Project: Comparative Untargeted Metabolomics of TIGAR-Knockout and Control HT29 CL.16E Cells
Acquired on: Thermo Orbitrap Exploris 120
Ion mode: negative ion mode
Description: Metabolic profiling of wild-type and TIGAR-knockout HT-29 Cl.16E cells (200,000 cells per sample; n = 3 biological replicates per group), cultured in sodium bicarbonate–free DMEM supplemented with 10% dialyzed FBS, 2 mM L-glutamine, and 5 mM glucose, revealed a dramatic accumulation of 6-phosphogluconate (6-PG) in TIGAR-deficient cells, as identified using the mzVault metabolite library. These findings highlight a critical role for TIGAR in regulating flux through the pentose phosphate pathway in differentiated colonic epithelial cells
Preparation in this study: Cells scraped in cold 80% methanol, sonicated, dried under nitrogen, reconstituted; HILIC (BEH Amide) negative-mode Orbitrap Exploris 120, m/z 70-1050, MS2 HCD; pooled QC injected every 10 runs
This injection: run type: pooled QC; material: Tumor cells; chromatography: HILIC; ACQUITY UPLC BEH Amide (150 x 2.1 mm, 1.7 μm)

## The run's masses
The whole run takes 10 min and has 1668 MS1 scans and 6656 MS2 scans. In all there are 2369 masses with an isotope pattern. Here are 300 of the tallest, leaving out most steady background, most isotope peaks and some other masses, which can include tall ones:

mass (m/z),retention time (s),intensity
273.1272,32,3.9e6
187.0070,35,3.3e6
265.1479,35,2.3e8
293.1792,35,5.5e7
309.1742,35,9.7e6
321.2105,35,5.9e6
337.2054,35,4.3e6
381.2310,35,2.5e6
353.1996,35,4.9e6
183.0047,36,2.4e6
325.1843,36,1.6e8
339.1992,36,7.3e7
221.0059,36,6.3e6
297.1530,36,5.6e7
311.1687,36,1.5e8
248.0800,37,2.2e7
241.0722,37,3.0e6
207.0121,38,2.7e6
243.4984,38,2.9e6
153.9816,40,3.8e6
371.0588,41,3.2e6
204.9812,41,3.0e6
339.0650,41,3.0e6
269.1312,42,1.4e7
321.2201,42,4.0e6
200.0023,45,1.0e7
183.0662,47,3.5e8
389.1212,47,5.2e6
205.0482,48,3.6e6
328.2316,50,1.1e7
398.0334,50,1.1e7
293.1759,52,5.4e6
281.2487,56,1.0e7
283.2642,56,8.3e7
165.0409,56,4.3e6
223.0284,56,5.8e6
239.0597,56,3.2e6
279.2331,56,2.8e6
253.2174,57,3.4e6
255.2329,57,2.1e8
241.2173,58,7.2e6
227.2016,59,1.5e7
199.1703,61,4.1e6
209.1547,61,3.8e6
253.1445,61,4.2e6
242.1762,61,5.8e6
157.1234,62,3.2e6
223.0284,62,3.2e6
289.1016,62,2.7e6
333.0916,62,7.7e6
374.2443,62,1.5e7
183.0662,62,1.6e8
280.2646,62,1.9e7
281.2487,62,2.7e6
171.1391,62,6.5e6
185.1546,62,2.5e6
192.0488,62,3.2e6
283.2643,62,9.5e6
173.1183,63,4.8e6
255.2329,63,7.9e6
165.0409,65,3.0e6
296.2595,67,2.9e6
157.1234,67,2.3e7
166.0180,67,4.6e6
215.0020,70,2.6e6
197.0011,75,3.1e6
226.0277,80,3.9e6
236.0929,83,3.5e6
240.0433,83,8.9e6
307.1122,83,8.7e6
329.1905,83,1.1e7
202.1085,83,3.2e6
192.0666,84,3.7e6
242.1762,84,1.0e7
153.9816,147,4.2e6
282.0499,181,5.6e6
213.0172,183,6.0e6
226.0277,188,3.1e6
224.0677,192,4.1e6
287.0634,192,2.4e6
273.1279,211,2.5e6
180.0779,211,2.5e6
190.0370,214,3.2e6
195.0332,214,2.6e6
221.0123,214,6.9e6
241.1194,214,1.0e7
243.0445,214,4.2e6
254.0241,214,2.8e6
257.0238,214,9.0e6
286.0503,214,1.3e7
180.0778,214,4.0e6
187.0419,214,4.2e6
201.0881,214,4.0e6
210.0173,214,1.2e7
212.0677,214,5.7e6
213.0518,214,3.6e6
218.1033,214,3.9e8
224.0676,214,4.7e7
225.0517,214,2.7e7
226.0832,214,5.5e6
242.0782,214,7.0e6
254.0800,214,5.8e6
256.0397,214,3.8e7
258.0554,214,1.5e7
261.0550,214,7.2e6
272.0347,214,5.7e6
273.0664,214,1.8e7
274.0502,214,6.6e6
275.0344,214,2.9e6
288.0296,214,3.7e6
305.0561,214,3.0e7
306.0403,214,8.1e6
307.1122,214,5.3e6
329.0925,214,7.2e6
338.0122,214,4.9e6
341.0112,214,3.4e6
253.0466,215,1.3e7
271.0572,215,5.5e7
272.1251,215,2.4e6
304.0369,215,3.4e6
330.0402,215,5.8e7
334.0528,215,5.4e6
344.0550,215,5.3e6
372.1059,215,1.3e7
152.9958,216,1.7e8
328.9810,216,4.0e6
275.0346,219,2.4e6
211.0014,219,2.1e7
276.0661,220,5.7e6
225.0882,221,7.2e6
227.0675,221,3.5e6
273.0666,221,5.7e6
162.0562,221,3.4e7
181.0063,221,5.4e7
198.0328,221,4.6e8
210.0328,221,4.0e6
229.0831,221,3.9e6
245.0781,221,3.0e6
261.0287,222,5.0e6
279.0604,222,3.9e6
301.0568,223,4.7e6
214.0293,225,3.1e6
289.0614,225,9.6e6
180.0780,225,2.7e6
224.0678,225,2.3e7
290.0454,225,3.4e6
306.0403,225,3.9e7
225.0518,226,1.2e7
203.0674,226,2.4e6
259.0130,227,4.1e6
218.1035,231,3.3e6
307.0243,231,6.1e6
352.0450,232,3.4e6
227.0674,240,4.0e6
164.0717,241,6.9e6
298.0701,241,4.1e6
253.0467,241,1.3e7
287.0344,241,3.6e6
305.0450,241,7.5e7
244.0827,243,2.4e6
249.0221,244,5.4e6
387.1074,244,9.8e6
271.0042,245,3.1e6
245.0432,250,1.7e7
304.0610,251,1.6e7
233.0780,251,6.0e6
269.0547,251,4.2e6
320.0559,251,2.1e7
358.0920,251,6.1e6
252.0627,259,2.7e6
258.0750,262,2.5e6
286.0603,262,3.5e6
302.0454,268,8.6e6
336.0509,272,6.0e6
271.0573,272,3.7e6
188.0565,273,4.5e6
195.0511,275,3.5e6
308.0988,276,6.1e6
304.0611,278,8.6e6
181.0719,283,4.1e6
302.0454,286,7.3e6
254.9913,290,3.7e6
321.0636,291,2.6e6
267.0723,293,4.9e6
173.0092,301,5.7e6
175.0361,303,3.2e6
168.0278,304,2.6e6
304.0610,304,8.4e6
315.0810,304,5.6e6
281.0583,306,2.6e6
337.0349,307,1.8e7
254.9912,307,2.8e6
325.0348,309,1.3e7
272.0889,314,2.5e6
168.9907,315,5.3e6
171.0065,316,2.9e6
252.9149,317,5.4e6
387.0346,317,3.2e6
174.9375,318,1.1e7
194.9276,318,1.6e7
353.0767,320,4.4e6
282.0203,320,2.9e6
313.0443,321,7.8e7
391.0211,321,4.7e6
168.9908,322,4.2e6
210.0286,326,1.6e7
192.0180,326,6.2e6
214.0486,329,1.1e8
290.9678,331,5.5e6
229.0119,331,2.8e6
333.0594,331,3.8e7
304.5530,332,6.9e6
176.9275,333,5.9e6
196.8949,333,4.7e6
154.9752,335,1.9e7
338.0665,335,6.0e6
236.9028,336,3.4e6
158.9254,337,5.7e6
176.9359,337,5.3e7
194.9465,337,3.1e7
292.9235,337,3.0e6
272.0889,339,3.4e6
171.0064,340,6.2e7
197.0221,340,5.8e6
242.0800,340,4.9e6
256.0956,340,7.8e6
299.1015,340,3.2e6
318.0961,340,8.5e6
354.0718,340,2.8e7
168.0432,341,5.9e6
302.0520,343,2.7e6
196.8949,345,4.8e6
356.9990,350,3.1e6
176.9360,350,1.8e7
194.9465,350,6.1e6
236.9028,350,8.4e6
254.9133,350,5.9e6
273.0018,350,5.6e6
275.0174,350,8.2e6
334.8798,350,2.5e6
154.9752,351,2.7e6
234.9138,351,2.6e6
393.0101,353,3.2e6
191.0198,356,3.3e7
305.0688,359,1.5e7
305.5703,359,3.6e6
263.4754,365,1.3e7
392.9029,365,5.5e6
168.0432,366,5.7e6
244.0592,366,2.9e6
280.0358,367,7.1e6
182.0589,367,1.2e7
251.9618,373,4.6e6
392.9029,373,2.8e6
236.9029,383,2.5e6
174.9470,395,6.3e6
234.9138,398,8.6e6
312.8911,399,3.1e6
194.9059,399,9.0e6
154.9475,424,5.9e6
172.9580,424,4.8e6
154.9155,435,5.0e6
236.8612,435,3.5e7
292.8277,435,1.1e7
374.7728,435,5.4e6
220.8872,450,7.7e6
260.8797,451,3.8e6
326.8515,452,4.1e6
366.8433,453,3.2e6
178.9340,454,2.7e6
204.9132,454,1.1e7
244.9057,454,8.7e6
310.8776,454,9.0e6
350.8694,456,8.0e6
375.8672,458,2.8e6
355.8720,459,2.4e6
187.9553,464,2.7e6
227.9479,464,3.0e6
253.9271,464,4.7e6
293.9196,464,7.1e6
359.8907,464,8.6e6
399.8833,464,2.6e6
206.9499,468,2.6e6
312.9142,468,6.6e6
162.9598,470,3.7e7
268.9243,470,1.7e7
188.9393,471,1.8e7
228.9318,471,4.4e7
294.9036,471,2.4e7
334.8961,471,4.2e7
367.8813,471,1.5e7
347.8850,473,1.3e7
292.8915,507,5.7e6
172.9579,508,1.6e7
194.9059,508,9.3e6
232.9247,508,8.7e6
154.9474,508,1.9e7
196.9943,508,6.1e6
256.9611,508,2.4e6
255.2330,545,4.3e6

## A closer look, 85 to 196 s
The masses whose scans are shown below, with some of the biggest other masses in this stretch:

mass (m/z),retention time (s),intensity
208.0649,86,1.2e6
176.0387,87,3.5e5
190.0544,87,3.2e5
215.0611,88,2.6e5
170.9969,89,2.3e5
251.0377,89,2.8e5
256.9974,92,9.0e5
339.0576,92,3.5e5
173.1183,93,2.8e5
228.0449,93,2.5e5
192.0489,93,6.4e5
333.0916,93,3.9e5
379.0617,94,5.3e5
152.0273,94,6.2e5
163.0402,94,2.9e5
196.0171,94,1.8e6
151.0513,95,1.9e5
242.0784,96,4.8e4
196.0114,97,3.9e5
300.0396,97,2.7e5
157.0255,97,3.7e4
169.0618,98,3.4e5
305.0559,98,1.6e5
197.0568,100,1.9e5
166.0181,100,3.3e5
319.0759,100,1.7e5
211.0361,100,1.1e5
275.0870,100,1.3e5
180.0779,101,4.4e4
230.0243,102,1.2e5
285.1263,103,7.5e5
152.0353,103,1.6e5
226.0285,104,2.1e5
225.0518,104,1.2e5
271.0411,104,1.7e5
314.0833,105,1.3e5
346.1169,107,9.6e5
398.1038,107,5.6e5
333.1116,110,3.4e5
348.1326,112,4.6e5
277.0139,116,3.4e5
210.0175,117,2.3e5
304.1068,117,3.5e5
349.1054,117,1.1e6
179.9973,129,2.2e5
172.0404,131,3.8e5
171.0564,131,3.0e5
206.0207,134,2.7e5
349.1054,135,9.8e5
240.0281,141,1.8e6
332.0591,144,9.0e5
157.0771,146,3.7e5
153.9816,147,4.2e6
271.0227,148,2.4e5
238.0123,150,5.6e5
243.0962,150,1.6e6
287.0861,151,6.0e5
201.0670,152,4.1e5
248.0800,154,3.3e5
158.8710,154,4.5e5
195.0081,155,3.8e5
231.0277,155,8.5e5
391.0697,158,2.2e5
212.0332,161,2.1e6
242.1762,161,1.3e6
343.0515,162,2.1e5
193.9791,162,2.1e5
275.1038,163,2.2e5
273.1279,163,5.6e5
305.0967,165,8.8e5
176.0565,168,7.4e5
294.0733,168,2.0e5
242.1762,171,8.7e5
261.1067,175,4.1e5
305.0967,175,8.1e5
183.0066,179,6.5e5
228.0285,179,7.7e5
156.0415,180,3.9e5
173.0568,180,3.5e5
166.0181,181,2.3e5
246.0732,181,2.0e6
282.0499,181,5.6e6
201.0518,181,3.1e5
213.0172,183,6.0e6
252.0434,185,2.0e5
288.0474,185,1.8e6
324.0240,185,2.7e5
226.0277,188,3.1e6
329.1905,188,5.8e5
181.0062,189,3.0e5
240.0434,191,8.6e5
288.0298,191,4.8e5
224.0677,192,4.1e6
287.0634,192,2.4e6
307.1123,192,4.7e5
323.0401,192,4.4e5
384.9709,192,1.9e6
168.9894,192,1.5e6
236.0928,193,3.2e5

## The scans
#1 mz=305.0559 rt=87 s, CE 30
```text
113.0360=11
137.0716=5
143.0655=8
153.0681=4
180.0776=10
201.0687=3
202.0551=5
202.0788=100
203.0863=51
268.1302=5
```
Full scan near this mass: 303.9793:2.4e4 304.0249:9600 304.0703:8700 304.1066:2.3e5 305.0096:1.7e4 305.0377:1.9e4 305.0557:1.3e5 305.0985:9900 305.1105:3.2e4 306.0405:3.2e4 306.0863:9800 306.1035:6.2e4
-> Small ions: 113.0360 C4H5N2O2-. Formula candidates: C17H12ClF2O- 0.19. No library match.

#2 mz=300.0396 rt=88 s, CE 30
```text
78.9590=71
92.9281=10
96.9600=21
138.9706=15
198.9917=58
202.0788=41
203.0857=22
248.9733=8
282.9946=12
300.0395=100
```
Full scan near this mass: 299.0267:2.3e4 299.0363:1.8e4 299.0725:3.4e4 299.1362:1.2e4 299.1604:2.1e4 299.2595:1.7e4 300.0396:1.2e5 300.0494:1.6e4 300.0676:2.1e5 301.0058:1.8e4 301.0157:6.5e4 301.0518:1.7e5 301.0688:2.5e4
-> Ion C8H14NO9S-, likely [M-H]- of C8H15NO9S; structure open. The spectrum may be mixed.

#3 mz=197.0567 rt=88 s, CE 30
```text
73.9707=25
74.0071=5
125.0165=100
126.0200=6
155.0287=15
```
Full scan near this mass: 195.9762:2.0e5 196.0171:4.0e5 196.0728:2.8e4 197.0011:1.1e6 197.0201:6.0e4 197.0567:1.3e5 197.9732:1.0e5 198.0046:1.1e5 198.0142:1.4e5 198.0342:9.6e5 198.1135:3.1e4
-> Tentative composition C8H9N2O4-. Another ion of the same compound would help confirm this. Some main peaks are unassigned, so the spectrum may be mixed. The spectrum may be mixed.

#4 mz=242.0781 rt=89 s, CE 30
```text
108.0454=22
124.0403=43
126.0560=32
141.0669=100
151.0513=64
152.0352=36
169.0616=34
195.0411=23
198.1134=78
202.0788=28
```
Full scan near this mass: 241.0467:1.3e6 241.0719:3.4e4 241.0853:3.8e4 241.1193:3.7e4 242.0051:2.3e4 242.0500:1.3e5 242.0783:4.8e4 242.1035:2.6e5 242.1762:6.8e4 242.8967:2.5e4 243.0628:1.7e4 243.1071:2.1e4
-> Tentative composition C9H12N3O5-. (p = 0.82) The spectrum may be mixed.
Peak formulas, by exact mass:
- 195.0411 C8H7N2O4- (CH5NO lost)
- 169.0616 C7H9N2O3- (C2H3NO2 lost)
- 152.0352 C7H6NO3- (C2H6N2O2 lost)
- 151.0513 C7H7N2O2- (C2H5NO3 lost)
- 141.0669 C6H9N2O2- (C3H3NO3 lost)
- 126.0560 C6H8NO2- (C3H4N2O3 lost)
- 124.0403 C6H6NO2- (C3H6N2O3 lost)
- 108.0454 C6H6NO- (C3H6N2O4 lost)

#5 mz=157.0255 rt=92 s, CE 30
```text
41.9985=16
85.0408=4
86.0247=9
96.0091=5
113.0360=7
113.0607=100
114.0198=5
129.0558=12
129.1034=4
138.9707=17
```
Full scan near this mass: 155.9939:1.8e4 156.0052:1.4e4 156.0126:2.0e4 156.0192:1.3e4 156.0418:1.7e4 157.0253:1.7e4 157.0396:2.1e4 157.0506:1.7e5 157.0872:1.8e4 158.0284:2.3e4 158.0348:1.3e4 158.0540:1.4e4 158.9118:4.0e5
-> Small ions: 113.0360 C4H5N2O2-, 96.0091 C4H2NO2-, 86.0247 C3H4NO2-. No formula scored well. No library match. The spectrum may be mixed.

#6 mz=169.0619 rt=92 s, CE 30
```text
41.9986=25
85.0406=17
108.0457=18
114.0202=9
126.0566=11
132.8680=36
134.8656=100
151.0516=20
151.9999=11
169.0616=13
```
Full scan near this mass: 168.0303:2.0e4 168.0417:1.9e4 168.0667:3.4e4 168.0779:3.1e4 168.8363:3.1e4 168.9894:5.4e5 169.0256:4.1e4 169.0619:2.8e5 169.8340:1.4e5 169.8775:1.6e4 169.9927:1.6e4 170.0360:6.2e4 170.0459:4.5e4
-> Tentative composition C7H9N2O3-. The spectrum may be mixed.

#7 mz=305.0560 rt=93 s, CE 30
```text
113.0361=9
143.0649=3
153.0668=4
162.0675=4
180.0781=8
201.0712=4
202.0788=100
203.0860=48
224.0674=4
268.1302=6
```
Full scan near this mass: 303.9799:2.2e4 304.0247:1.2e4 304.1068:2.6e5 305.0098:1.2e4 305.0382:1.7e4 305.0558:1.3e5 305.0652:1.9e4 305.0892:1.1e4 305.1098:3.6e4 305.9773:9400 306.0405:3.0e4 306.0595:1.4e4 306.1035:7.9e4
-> Small ions: 113.0361 C4H5N2O2-. Formula candidates: C17H12ClF2O- 0.19. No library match.

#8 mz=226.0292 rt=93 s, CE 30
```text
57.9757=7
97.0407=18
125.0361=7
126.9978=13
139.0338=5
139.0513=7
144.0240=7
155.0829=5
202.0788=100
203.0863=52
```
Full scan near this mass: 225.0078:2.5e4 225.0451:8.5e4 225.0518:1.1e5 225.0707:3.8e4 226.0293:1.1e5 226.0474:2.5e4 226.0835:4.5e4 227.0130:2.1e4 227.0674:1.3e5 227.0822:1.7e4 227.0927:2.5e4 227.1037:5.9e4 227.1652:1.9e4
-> Small ions: 139.0513 C6H7N2O2-, 97.0407 C4H5N2O-. No formula scored well. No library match. The spectrum may be mixed.

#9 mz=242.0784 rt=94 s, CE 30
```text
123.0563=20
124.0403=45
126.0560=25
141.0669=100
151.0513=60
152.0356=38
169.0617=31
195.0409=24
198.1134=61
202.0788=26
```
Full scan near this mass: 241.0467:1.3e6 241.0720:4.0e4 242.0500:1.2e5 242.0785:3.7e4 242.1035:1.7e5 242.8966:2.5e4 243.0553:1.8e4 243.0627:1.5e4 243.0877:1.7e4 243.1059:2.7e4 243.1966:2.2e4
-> Tentative composition C9H12N3O5-. (p = 0.82) The spectrum may be mixed.
Peak formulas, by exact mass:
- 195.0409 C8H7N2O4- (CH5NO lost)
- 169.0617 C7H9N2O3- (C2H3NO2 lost)
- 152.0356 C7H6NO3- (C2H6N2O2 lost)
- 151.0513 C7H7N2O2- (C2H5NO3 lost)
- 141.0669 C6H9N2O2- (C3H3NO3 lost)
- 126.0560 C6H8NO2- (C3H4N2O3 lost)
- 124.0403 C6H6NO2- (C3H6N2O3 lost)
- 123.0563 C6H7N2O- (C3H5NO4 lost)

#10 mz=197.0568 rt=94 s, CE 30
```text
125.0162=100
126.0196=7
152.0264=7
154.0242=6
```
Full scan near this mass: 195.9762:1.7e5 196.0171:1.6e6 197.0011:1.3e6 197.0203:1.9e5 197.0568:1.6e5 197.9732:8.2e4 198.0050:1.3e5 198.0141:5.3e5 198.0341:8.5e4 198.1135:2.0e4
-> Tentative composition C8H9N2O4-. Another ion of the same compound would help confirm this. Some main peaks are unassigned, so the spectrum may be mixed. The spectrum may be mixed.

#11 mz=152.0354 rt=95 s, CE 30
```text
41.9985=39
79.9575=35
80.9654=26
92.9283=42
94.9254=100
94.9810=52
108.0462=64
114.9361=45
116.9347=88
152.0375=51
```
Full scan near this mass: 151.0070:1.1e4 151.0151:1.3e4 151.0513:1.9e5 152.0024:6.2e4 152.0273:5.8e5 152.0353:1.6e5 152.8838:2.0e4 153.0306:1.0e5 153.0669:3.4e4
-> Ion C7H6NO3-, likely [M-H]- of C7H7NO3; structure open. Some main peaks are unassigned, so the spectrum may be mixed. The spectrum may be mixed.

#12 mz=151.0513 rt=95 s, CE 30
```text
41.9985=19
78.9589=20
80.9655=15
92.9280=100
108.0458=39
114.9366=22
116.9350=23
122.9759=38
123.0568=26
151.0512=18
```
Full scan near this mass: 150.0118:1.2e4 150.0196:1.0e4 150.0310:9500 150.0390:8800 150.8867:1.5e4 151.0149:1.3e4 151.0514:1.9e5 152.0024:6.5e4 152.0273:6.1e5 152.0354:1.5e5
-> Ion C7H7N2O2-, likely [M-H]- of C7H8N2O2; structure open. Some main peaks are unassigned, so the spectrum may be mixed.

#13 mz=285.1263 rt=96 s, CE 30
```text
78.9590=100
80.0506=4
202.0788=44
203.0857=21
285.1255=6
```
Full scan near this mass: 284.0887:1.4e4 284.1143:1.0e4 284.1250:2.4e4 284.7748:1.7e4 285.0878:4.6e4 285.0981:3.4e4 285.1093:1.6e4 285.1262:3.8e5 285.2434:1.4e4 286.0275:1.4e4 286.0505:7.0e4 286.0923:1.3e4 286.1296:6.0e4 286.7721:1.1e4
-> Tentative composition C14H22O4P-. (p = 0.64). Likely class: Organic phosphoric acids and derivatives.
Ranked candidates for C14H23O4P [M-H]-:
- (2,4-ditert-butylphenyl) dihydrogen phosphate, CC(C)(C)c1ccc(OP(=O)(O)O)c(C(C)(C)C)c1, p=0.15
- (4-octylphenyl) dihydrogen phosphate, CCCCCCCCc1ccc(OP(=O)(O)O)cc1, p=0.04
- something else, p=0.81
Peak formulas, by exact mass:
- 285.1255 precursor
- 78.9590 O3P-

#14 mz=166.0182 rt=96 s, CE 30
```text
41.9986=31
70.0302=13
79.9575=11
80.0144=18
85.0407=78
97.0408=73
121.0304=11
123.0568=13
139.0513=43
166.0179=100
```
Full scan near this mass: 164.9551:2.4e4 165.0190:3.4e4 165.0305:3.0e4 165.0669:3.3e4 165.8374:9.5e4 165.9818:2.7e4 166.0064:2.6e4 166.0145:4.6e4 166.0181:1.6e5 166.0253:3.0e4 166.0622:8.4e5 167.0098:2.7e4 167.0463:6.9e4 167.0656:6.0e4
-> Tentative composition C4H8NO4S-. The spectrum may be mixed.

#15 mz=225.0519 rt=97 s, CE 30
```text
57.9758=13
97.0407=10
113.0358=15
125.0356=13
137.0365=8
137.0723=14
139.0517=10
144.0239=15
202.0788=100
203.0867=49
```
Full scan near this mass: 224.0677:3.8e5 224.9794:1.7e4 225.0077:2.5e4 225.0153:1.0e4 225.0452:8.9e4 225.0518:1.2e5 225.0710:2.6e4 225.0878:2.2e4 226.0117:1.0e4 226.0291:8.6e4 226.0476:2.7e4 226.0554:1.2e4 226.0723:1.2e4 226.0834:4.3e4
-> Small ions: 139.0517 C6H7N2O2-, 137.0723 C7H9N2O-, 125.0356 C5H5N2O2-, 113.0358 C4H5N2O2-, 97.0407 C4H5N2O-. No formula scored well. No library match. The spectrum may be mixed.

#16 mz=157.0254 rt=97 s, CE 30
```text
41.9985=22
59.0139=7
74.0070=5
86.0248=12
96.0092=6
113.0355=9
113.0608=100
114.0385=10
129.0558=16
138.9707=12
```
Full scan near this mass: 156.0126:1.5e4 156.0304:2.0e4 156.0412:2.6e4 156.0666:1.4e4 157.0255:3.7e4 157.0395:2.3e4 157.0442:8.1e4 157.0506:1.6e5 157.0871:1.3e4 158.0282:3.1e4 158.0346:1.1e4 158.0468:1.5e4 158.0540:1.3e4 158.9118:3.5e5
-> Small ions: 113.0355 C4H5N2O2-, 96.0092 C4H2NO2-, 86.0248 C3H4NO2-, 59.0139 C2H3O2-. No formula scored well. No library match. The spectrum may be mixed.

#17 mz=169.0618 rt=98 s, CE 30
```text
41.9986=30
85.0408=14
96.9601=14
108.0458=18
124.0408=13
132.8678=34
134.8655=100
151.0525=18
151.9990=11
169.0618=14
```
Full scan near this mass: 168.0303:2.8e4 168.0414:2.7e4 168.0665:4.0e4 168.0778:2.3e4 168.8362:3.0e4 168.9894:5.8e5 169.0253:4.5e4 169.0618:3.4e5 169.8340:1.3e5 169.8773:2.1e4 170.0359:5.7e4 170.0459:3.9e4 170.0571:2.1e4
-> Tentative composition C7H9N2O3-. Some main peaks are unassigned, so the spectrum may be mixed. The spectrum may be mixed.

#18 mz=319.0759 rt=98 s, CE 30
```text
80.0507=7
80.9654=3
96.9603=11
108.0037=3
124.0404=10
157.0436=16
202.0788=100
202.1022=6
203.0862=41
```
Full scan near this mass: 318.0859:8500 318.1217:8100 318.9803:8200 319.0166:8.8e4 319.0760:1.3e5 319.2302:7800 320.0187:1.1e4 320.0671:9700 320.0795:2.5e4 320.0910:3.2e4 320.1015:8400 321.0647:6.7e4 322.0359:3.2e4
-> Small ions: 124.0404 C6H6NO2-, 80.0507 C5H6N-. Formula candidates: C18H12ClN4- 0.30. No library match.

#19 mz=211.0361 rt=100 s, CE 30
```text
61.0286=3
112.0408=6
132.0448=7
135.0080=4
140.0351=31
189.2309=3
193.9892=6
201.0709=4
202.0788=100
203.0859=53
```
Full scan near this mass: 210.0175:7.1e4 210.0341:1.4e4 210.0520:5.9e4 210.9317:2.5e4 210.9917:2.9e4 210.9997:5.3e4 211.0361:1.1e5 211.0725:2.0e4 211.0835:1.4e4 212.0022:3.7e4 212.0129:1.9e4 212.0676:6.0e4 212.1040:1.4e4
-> Small ions: 140.0351 C6H6NO3-, 112.0408 C5H6NO2-. No formula scored well. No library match. The spectrum may be mixed.

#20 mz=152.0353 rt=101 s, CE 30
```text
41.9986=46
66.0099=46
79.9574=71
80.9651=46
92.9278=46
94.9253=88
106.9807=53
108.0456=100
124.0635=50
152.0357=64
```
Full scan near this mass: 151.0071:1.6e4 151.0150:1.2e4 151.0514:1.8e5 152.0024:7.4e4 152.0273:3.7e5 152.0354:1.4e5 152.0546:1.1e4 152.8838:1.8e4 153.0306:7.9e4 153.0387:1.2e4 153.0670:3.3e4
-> Ion C7H6NO3-, likely [M-H]- of C7H7NO3; structure open. The spectrum may be mixed.

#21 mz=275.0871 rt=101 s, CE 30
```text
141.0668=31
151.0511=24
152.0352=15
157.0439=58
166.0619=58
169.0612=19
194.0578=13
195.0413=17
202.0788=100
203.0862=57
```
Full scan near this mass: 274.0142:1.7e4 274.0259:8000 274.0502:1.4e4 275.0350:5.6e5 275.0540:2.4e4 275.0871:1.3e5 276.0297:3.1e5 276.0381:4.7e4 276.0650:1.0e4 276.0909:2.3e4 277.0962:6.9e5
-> Small ions: 141.0668 C6H9N2O2-. No formula scored well. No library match. The spectrum may be mixed.

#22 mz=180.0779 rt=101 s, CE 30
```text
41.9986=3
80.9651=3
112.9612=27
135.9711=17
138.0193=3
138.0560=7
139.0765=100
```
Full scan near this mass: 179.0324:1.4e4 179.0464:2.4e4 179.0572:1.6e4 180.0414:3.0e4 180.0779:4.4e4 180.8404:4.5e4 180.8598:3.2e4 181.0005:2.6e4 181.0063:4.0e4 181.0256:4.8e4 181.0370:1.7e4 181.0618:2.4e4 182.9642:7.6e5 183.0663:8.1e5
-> Small ions: 139.0765 C8H11O2-, 138.0560 C7H8NO2-. No formula scored well. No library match. The spectrum may be mixed.

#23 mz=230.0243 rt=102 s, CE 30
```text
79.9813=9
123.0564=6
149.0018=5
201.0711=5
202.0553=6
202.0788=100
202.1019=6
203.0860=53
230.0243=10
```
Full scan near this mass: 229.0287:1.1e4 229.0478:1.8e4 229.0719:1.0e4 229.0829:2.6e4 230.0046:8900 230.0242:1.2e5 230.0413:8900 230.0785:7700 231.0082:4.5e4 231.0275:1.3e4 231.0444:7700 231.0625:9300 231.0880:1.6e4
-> Composition C7H8N3O4S-; not identified further. Some main peaks are unassigned, so the spectrum may be mixed.

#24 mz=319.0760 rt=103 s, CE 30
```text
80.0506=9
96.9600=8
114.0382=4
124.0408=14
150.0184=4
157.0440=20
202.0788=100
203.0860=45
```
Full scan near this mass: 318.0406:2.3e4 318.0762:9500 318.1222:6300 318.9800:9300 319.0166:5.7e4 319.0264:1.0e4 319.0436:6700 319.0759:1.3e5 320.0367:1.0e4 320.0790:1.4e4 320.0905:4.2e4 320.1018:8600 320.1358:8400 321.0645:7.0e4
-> Small ions: 124.0408 C6H6NO2-, 80.0506 C5H6N-. Formula candidates: C18H12ClN4- 0.08. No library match.

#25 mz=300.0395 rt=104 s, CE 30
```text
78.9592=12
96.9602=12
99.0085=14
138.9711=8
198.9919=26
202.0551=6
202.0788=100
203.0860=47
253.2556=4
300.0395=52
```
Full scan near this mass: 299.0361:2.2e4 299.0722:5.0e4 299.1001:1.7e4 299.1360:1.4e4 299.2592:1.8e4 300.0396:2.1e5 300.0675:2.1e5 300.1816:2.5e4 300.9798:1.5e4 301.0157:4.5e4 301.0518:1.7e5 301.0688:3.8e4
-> Composition C8H14NO9S-; not identified further. Some main peaks are unassigned, so the spectrum may be mixed. The spectrum may be mixed.

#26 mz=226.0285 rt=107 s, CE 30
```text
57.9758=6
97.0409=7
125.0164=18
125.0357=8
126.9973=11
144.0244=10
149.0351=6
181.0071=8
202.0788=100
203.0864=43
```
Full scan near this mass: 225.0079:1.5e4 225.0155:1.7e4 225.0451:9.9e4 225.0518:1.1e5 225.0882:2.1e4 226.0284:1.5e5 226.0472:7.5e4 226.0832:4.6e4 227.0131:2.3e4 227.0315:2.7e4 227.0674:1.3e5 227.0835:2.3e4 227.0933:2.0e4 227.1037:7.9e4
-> Ion C10H9ClNO3-, likely [M-H]- of C10H10ClNO3; structure open. Some main peaks are unassigned, so the spectrum may be mixed. The spectrum may be mixed.

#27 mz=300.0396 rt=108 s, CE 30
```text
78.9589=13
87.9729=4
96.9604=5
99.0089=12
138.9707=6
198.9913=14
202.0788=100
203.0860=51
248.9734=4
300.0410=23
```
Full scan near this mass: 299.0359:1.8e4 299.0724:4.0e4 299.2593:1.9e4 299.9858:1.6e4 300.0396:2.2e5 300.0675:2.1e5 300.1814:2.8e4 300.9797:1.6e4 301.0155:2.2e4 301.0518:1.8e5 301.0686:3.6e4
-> Composition C8H14NO9S-; not identified further. Some main peaks are unassigned, so the spectrum may be mixed. The spectrum may be mixed.

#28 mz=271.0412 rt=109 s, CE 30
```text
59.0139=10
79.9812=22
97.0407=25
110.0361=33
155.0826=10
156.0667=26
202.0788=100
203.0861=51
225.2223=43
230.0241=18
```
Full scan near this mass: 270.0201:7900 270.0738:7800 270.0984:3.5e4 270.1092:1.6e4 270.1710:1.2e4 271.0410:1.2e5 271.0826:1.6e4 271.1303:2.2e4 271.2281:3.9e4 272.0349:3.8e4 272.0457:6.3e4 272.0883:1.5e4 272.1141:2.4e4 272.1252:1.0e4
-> Small ions: 156.0667 C7H10NO3-, 97.0407 C4H5N2O-, 59.0139 C2H3O2-. No formula scored well. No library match.

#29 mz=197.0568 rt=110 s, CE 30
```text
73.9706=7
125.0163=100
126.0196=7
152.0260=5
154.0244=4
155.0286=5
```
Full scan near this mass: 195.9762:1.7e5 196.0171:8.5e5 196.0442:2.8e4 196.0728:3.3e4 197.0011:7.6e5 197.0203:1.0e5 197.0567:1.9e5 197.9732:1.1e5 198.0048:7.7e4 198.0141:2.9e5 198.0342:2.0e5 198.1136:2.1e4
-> Tentative composition C8H9N2O4-. Another ion of the same compound would help confirm this. Some main peaks are unassigned, so the spectrum may be mixed. The spectrum may be mixed.

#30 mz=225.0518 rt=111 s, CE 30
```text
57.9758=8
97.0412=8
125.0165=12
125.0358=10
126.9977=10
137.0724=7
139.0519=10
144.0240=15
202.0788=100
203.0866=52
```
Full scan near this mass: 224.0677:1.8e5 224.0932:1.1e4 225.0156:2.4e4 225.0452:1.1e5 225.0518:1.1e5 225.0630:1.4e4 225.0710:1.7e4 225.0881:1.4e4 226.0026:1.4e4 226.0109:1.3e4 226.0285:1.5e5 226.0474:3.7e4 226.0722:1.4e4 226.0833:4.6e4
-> Small ions: 137.0724 C7H9N2O-, 125.0358 C5H5N2O2-, 97.0412 C4H5N2O-. No formula scored well. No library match. The spectrum may be mixed.

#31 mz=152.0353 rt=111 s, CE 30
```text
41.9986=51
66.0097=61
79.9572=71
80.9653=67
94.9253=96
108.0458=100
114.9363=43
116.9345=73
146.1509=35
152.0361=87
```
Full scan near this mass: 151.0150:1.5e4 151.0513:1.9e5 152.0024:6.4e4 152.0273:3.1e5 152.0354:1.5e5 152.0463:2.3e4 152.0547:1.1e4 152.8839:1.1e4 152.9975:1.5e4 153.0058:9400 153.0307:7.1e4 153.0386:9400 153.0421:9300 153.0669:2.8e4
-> Ion C7H6NO3-, likely [M-H]- of C7H7NO3; structure open. The spectrum may be mixed.

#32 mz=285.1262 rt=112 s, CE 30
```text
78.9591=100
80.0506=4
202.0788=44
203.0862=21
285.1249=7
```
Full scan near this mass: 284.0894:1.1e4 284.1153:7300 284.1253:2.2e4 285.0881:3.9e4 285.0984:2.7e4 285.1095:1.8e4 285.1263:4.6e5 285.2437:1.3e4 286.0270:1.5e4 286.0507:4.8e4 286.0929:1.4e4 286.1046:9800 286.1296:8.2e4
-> Tentative composition C14H22O4P-. (p = 0.64). Likely class: Organic phosphoric acids and derivatives.
Ranked candidates for C14H23O4P [M-H]-:
- (2,4-ditert-butylphenyl) dihydrogen phosphate, CC(C)(C)c1ccc(OP(=O)(O)O)c(C(C)(C)C)c1, p=0.15
- (4-octylphenyl) dihydrogen phosphate, CCCCCCCCc1ccc(OP(=O)(O)O)cc1, p=0.04
- something else, p=0.81
Peak formulas, by exact mass:
- 285.1249 precursor
- 78.9591 O3P-

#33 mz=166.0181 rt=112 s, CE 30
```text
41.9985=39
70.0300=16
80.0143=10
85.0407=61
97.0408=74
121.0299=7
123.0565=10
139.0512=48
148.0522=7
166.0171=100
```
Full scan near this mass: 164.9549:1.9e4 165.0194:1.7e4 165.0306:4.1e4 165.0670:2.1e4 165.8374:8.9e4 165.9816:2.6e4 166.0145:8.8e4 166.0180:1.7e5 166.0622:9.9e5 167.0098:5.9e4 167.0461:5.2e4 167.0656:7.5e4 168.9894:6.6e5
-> Tentative composition C4H8NO4S-. The spectrum may be mixed.

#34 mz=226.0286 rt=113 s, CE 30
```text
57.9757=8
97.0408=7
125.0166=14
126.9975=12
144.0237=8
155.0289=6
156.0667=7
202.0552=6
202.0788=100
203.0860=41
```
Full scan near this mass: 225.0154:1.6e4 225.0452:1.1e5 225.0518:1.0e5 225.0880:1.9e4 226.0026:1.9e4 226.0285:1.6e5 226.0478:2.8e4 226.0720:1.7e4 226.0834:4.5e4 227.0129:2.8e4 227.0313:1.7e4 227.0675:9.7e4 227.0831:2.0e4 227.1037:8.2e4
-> Ion C10H9ClNO3-, likely [M-H]- of C10H10ClNO3; structure open. Some main peaks are unassigned, so the spectrum may be mixed.

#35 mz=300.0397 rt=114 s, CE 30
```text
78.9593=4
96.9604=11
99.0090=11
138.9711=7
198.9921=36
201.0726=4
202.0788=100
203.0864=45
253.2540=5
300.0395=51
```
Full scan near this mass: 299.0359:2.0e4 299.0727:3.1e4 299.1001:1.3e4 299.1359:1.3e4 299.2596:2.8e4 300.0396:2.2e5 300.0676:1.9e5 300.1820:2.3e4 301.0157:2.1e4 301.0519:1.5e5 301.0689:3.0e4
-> Composition C8H14NO9S-; not identified further. Some main peaks are unassigned, so the spectrum may be mixed. The spectrum may be mixed.

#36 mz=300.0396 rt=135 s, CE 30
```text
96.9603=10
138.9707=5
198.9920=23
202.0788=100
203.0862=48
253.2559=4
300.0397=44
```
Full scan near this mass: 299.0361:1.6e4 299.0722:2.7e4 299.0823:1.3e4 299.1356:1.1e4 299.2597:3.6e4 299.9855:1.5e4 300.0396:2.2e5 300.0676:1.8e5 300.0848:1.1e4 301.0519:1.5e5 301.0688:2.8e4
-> Composition C8H14NO9S-; not identified further. Some main peaks are unassigned, so the spectrum may be mixed. The spectrum may be mixed.

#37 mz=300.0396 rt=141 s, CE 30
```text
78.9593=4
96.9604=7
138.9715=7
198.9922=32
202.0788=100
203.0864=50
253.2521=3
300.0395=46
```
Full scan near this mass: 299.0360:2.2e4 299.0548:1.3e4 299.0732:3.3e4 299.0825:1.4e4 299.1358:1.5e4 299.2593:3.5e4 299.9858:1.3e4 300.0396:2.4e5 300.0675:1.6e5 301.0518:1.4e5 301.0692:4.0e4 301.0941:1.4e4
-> Composition C8H14NO9S-; not identified further. Some main peaks are unassigned, so the spectrum may be mixed.

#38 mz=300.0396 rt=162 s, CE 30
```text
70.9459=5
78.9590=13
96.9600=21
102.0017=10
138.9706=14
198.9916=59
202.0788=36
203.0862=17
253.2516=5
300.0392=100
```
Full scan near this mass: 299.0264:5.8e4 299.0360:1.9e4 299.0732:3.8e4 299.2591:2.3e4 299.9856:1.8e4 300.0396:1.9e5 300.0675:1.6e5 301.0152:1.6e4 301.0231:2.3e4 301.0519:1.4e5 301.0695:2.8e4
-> Ion C8H14NO9S-, likely [M-H]- of C8H15NO9S; structure open. (p = 0.99).
Ranked candidates for C8H15NO9S [M-H]-:
- N-Acetylglucosamine 6-sulfate, CC(=O)NC1C(O)OC(COS(=O)(=O)O)C(O)C1O, p=0.14
- CC(=O)NC1C(O)OC(CO)C(OS(=O)(=O)O)C1O, p=0.07
- N-acetyl-d-galactosamine 4-sulfate, CC(=O)NC(C=O)C(O)C(OS(=O)(=O)O)C(O)CO, p=0.05
- N-Acetylgalactosamine 6-sulfate, CC(=O)NC(C=O)C(O)C(O)C(O)COS(=O)(=O)O, p=0.04
- something else, p=0.70
Peak formulas, by exact mass:
- 300.0392 precursor
- 198.9916 C4H7O7S- (C4H7NO2 lost)
- 138.9706 C2H3O5S- (C6H11NO4 lost)
- 102.0017 C3H4NOS- (C5H10O8 lost)
- 96.9600 HO4S-

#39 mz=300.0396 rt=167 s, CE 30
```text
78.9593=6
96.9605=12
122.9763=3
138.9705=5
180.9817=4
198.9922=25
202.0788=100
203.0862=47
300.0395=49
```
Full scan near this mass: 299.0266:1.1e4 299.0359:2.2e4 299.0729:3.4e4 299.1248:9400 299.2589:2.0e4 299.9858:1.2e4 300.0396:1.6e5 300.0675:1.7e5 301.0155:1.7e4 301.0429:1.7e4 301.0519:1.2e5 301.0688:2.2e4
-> Composition C8H14NO9S-; not identified further. Some main peaks are unassigned, so the spectrum may be mixed. The spectrum may be mixed.

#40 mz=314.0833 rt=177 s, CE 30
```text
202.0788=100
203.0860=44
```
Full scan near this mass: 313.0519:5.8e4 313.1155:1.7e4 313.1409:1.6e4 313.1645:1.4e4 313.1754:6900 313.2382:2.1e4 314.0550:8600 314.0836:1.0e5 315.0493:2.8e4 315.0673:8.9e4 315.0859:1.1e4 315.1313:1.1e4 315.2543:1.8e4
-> Formula candidates: C17H13FNO4- 0.55; C20H12NO3- 0.09. If right, neutral C17H14FNO4, [M-H]-. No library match.

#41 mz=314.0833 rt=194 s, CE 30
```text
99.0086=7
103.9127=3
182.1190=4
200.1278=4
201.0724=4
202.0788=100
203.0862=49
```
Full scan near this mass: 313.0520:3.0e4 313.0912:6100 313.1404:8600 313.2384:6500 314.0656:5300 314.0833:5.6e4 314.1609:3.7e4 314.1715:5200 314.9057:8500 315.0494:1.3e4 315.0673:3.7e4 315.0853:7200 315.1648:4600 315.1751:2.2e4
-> Small ions: 99.0086 C4H3O3-. Formula candidates: C17H13FNO4- 0.87. If right, neutral C17H14FNO4, [M-H]-. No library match. The spectrum may be mixed.

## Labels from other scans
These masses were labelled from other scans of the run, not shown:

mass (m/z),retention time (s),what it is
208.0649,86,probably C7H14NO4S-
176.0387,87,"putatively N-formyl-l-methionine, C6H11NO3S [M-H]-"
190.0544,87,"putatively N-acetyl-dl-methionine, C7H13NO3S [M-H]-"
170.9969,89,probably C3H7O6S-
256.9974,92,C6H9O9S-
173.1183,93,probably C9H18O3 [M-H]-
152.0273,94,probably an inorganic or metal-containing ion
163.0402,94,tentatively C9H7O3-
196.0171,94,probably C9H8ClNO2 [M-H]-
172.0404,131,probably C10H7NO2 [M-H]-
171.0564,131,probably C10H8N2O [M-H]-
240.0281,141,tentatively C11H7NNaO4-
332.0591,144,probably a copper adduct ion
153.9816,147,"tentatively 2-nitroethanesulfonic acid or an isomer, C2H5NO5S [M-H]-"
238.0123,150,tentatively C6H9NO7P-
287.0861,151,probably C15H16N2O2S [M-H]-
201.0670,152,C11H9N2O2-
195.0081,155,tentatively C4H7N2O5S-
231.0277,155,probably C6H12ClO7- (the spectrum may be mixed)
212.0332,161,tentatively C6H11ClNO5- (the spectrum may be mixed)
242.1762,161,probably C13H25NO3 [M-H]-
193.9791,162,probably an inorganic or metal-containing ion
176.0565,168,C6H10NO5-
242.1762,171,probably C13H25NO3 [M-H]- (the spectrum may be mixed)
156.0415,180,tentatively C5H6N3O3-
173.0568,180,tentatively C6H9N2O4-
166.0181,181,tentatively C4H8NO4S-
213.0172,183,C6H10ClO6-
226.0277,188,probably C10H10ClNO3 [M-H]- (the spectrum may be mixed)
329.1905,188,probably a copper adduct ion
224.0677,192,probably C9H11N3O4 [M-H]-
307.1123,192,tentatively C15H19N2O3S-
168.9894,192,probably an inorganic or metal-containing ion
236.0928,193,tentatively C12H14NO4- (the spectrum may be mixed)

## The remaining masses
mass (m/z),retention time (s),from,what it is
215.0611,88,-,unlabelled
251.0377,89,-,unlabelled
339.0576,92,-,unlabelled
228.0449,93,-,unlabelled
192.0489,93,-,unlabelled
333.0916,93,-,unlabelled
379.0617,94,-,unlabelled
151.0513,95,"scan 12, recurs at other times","probably C7H8N2O2 [M-H]- (the spectrum may be mixed) (perhaps background, or a peak's tail)"
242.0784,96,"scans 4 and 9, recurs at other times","tentatively C9H12N3O5- (the spectrum may be mixed) (perhaps background, or a peak's tail)"
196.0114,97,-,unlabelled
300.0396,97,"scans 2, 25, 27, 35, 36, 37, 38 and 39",probably C8H15NO9S [M-H]- (the spectrum may be mixed)
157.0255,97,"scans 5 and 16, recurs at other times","unlabelled (perhaps background, or a peak's tail)"
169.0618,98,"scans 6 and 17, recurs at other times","tentatively C7H9N2O3- (the spectrum may be mixed) (perhaps background, or a peak's tail)"
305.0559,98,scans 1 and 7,unlabelled
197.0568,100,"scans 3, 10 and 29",tentatively C8H9N2O4- (the spectrum may be mixed)
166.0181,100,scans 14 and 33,tentatively C4H8NO4S- (the spectrum may be mixed)
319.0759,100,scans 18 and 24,unlabelled
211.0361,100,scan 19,unlabelled
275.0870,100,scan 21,unlabelled
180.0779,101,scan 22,unlabelled
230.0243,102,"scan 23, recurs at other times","probably C7H8N3O4S- (the spectrum may be mixed) (perhaps background, or a peak's tail)"
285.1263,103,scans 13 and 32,tentatively C14H22O4P-
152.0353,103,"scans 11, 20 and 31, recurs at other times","probably C7H7NO3 [M-H]- (the spectrum may be mixed) (perhaps background, or a peak's tail)"
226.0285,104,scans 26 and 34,probably C10H10ClNO3 [M-H]- (the spectrum may be mixed)
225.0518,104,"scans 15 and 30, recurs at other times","unlabelled (perhaps background, or a peak's tail)"
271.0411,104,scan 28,unlabelled
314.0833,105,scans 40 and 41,unlabelled
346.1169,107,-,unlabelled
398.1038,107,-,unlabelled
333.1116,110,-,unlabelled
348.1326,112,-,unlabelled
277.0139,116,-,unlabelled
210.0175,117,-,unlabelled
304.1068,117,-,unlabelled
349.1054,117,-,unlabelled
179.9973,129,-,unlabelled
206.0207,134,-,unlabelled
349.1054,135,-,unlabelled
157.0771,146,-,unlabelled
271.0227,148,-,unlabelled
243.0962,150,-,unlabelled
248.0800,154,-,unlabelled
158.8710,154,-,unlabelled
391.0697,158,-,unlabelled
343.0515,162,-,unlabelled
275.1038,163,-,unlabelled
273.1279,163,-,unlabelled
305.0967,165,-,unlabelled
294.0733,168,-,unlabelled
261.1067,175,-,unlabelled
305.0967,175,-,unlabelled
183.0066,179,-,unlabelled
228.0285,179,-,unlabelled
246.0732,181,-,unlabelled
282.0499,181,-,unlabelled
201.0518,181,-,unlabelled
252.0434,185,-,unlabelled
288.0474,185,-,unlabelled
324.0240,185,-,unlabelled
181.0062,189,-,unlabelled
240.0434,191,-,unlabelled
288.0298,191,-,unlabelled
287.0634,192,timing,probably [M+NO3]- of the molecule that gives 224.0677 (C9H11N3O4)
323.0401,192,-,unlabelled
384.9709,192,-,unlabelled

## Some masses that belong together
- At 192 s, 2 masses probably come from one molecule, C9H11N3O4: 224.0677 [M-H]- and 287.0634 [M+NO3]-.